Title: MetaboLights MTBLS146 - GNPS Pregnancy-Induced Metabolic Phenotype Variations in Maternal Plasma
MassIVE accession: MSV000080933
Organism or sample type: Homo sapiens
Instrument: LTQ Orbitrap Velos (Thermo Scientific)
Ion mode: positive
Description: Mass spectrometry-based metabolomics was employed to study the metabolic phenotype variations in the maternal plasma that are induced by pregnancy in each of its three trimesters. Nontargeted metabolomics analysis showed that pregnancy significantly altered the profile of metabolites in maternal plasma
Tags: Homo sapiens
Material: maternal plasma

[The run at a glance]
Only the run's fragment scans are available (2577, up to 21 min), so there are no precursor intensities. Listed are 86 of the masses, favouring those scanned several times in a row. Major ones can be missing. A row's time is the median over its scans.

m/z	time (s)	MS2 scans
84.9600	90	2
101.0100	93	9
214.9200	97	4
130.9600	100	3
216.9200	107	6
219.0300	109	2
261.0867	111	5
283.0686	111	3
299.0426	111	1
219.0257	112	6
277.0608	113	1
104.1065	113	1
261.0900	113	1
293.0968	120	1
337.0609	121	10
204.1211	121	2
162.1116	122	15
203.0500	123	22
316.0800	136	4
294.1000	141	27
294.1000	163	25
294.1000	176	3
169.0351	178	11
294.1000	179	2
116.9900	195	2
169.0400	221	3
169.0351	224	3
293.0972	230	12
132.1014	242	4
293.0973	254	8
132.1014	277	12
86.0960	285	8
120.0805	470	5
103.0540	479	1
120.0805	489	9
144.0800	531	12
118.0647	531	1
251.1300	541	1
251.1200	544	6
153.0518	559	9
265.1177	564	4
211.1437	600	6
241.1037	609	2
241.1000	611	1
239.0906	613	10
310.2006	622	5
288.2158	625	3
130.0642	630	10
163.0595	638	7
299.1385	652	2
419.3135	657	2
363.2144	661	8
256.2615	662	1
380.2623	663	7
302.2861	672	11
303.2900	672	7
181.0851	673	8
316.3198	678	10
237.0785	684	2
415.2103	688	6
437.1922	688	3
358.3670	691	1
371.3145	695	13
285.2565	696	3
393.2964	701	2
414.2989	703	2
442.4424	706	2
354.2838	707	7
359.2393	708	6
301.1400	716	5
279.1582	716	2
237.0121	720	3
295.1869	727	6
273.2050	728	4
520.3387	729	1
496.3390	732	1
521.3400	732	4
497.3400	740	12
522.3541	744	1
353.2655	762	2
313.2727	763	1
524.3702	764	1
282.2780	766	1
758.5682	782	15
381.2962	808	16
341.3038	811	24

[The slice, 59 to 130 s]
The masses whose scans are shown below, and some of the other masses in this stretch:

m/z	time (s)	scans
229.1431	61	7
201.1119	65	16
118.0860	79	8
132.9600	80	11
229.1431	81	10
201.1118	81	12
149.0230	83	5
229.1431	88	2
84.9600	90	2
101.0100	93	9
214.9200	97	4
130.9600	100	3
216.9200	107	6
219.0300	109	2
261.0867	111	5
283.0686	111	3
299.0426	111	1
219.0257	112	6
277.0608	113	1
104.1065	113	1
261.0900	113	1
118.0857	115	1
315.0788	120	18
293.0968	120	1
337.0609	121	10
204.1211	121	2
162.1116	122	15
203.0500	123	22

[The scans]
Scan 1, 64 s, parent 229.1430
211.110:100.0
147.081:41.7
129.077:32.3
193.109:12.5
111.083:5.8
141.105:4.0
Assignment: Ion formula probably C12H21O4+. This scan alone may not settle the call. Much of the strong signal is not assigned to this ion.

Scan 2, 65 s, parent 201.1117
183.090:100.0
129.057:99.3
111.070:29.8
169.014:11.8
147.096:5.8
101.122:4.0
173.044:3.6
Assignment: Ion formula probably C10H17O4+. This scan alone may not settle the call. Much of the strong signal is not assigned to this ion.

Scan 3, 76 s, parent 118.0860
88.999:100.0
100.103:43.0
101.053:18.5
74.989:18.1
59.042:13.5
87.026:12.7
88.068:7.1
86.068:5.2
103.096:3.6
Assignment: Ion formula probably C5H12NO2+. This scan alone may not settle the call. Much of the strong signal is not assigned to this ion.

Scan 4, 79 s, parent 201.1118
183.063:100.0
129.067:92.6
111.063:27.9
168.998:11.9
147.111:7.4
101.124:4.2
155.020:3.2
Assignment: Ion formula probably C10H17O4+. This scan alone may not settle the call. Much of the strong signal is not assigned to this ion.

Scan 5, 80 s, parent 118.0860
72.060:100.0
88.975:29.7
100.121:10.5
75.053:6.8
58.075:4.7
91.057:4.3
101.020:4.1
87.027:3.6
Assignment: Ion formula probably C5H12NO2+. This scan alone may not settle the call. Much of the strong signal is not assigned to this ion.

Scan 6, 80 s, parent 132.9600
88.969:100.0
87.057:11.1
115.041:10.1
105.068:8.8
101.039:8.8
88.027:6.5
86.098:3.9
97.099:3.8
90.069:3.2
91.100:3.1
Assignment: Likely inorganic or metal-containing ion. This scan alone may not settle the call. Confidence 0.78.

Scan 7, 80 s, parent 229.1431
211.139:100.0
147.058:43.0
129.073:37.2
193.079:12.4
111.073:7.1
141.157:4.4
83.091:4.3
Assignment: Ion formula C12H21O4+; adduct and structure open. This scan alone may not settle the call. Much of the strong signal is not assigned to this ion.

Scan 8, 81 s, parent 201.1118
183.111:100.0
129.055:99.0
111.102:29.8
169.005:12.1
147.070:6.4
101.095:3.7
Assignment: Ion formula probably C10H17O4+. This scan alone may not settle the call.

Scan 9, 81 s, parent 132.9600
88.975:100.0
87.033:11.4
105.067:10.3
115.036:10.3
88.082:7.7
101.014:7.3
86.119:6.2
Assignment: Likely inorganic or metal-containing ion. This scan alone may not settle the call. Confidence 0.78.

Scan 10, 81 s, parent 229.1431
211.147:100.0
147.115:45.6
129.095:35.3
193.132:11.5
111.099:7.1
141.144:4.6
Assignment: Ion formula probably C12H21O4+. This scan alone may not settle the call. Much of the strong signal is not assigned to this ion.

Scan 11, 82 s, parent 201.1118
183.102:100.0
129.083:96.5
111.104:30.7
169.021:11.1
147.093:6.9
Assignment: Ion formula probably C10H17O4+. This scan alone may not settle the call. Much of the strong signal is not assigned to this ion.

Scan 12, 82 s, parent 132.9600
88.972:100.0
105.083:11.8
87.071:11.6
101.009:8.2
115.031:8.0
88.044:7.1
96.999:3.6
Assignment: Likely inorganic or metal-containing ion. This scan alone may not settle the call. Confidence 0.78.

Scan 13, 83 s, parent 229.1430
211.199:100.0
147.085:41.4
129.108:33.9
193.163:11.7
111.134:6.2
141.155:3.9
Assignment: Ion formula probably C12H21O4+. This scan alone may not settle the call. Much of the strong signal is not assigned to this ion.

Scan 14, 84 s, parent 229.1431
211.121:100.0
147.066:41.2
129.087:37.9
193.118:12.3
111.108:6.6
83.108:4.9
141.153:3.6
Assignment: Ion formula C12H21O4+; adduct and structure open. This scan alone may not settle the call. Much of the strong signal is not assigned to this ion.

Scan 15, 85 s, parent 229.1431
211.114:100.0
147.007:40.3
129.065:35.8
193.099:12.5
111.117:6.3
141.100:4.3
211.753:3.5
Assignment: Ion formula probably C12H21O4+. This scan alone may not settle the call. Much of the strong signal is not assigned to this ion.

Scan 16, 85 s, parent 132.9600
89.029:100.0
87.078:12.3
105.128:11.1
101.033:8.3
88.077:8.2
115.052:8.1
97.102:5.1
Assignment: Likely inorganic or metal-containing ion. This scan alone may not settle the call. Confidence 0.78.

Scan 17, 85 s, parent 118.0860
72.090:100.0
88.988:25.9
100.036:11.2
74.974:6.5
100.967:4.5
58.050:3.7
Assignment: Ion formula probably C5H12NO2+. This scan alone may not settle the call. Much of the strong signal is not assigned to this ion.

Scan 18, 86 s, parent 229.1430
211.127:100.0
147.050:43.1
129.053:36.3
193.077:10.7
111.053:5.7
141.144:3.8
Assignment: Ion formula probably C12H21O4+. This scan alone may not settle the call. Much of the strong signal is not assigned to this ion.

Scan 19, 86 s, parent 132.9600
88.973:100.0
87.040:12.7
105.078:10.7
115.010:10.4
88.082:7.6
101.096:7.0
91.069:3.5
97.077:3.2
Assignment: Likely inorganic or metal-containing ion. This scan alone may not settle the call. Confidence 0.78.

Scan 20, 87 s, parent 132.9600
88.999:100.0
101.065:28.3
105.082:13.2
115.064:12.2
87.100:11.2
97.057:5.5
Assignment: Likely inorganic or metal-containing ion. This scan alone may not settle the call. Confidence 0.78.

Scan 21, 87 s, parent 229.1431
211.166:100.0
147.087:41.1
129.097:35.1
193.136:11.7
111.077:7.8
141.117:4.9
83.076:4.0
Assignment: Ion formula probably C12H21O4+. This scan alone may not settle the call. Much of the strong signal is not assigned to this ion.

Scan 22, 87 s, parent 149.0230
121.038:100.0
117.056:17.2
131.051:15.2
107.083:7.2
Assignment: Ion formula probably C8H5O3+. This scan alone may not settle the call. Much of the strong signal is not assigned to this ion.

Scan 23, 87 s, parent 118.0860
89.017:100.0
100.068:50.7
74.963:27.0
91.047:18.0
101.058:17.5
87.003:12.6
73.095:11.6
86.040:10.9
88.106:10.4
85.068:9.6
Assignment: Ion formula probably C5H12NO2+. Much of the strong signal is not assigned to this ion.

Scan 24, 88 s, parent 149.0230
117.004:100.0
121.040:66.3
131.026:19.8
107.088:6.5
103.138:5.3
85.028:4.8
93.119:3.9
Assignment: Ion formula probably C8H5O3+. This scan alone may not settle the call. Much of the strong signal is not assigned to this ion.

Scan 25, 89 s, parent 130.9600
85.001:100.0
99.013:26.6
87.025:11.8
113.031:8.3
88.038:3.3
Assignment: Likely inorganic or metal-containing ion. This scan alone may not settle the call. Confidence 0.78.

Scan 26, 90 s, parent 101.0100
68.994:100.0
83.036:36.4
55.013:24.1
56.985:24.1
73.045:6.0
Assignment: Likely inorganic or metal-containing ion. This scan alone may not settle the call. Confidence 0.78.

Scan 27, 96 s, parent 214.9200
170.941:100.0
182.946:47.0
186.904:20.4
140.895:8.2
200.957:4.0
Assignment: Likely inorganic or metal-containing ion. Confidence 0.80.

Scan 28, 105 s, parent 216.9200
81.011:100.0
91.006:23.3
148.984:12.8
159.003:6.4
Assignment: Likely inorganic or metal-containing ion. This scan alone may not settle the call. Confidence 0.78.

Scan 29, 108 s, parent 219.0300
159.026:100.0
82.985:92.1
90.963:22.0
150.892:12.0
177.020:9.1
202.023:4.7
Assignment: Likely inorganic or metal-containing ion. This scan alone may not settle the call. Confidence 0.78.

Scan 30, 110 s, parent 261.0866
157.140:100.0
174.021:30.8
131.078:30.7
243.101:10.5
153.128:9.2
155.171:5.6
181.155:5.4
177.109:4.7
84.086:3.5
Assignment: Ion formula C8H18N2NaO4S+; adduct and structure open. This scan alone may not settle the call. Much of the strong signal is not assigned to this ion.

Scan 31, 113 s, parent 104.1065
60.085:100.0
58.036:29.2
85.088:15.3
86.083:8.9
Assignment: Ion formula probably C5H14NO+. This scan alone may not settle the call. Much of the strong signal is not assigned to this ion.

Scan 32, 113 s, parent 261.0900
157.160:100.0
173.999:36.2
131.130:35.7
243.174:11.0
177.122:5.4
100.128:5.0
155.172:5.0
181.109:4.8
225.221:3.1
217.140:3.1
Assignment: Ion formula C8H18N2NaO4S+; adduct and structure open. This scan alone may not settle the call. Much of the strong signal is not assigned to this ion.

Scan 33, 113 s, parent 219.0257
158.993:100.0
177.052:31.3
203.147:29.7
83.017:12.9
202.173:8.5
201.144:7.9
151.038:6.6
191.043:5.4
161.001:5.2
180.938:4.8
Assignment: Likely inorganic or metal-containing ion. This scan alone may not settle the call. Confidence 0.75.

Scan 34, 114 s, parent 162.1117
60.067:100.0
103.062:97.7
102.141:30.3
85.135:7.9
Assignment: Ion formula probably C7H16NO3+. This scan alone may not settle the call. Much of the strong signal is not assigned to this ion.

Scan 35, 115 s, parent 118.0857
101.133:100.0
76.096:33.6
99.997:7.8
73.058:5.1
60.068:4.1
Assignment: Ion formula probably C5H12NO2+. This scan alone may not settle the call. Much of the strong signal is not assigned to this ion.

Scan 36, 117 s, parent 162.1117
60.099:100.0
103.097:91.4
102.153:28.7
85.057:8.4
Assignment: Ion formula probably C7H16NO3+. This scan alone may not settle the call. Much of the strong signal is not assigned to this ion.

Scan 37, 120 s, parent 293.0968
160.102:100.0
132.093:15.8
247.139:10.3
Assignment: Ion formula C10H17N2O8+; adduct and structure open. This scan alone may not settle the call. Much of the strong signal is not assigned to this ion.

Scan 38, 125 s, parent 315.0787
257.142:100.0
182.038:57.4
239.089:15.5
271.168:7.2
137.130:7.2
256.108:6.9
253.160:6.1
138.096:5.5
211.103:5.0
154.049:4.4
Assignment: Ion formula probably C10H16N2NaO8+. This scan alone may not settle the call. Much of the strong signal is not assigned to this ion.

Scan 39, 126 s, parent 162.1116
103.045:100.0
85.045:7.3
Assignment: Ion formula probably C7H16NO3+. This scan alone may not settle the call. Much of the strong signal is not assigned to this ion.

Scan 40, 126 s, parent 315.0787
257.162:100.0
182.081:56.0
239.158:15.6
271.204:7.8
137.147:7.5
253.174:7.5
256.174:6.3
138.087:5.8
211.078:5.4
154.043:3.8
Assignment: Ion formula probably C10H16N2NaO8+. This scan alone may not settle the call. Much of the strong signal is not assigned to this ion.

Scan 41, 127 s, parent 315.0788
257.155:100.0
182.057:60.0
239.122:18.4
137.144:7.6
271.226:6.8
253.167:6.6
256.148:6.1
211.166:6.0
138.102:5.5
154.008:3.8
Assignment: Ion formula probably C10H16N2NaO8+. This scan alone may not settle the call. Much of the strong signal is not assigned to this ion.

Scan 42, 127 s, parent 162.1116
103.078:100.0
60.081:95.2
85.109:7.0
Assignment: Ion formula C7H16NO3+; adduct and structure open. This scan alone may not settle the call. Much of the strong signal is not assigned to this ion.

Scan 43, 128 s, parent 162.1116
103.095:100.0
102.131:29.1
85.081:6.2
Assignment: Ion formula probably C7H16NO3+. This scan alone may not settle the call. Much of the strong signal is not assigned to this ion.

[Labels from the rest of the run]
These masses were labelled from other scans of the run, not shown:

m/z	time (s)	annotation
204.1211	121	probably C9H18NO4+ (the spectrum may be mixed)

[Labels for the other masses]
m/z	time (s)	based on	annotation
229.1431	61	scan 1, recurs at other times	tentatively C12H21O4+ (the spectrum may be mixed) (perhaps background, or a peak's tail)
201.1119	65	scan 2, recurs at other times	tentatively C10H17O4+ (the spectrum may be mixed) (perhaps background, or a peak's tail)
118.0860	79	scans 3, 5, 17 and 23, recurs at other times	tentatively C5H12NO2+ (the spectrum may be mixed) (perhaps background, or a peak's tail)
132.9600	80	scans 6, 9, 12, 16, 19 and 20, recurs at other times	probably an inorganic or metal-containing ion (perhaps background, or a peak's tail)
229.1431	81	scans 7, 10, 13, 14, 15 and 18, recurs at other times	probably C12H21O4+ (the spectrum may be mixed) (perhaps background, or a peak's tail)
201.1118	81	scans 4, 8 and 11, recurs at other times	tentatively C10H17O4+ (the spectrum may be mixed) (perhaps background, or a peak's tail)
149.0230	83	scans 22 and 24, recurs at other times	tentatively C8H5O3+ (the spectrum may be mixed) (perhaps background, or a peak's tail)
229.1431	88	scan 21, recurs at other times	tentatively C12H21O4+ (the spectrum may be mixed) (perhaps background, or a peak's tail)
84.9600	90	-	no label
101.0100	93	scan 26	probably an inorganic or metal-containing ion
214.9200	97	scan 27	probably an inorganic or metal-containing ion
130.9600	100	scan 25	probably an inorganic or metal-containing ion
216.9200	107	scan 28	probably an inorganic or metal-containing ion
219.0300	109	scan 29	probably an inorganic or metal-containing ion
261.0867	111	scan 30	probably C8H18N2NaO4S+ (the spectrum may be mixed)
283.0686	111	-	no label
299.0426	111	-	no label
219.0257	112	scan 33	probably an inorganic or metal-containing ion
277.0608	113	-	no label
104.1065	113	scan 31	tentatively C5H14NO+ (the spectrum may be mixed)
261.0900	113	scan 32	probably C8H18N2NaO4S+ (the spectrum may be mixed)
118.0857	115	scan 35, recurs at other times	tentatively C5H12NO2+ (the spectrum may be mixed) (perhaps background, or a peak's tail)
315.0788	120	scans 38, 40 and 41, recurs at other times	tentatively C10H16N2NaO8+ (the spectrum may be mixed) (perhaps background, or a peak's tail)
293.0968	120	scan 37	probably C10H17N2O8+ (the spectrum may be mixed)
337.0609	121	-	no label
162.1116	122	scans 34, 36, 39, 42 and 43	tentatively C7H16NO3+ (the spectrum may be mixed)
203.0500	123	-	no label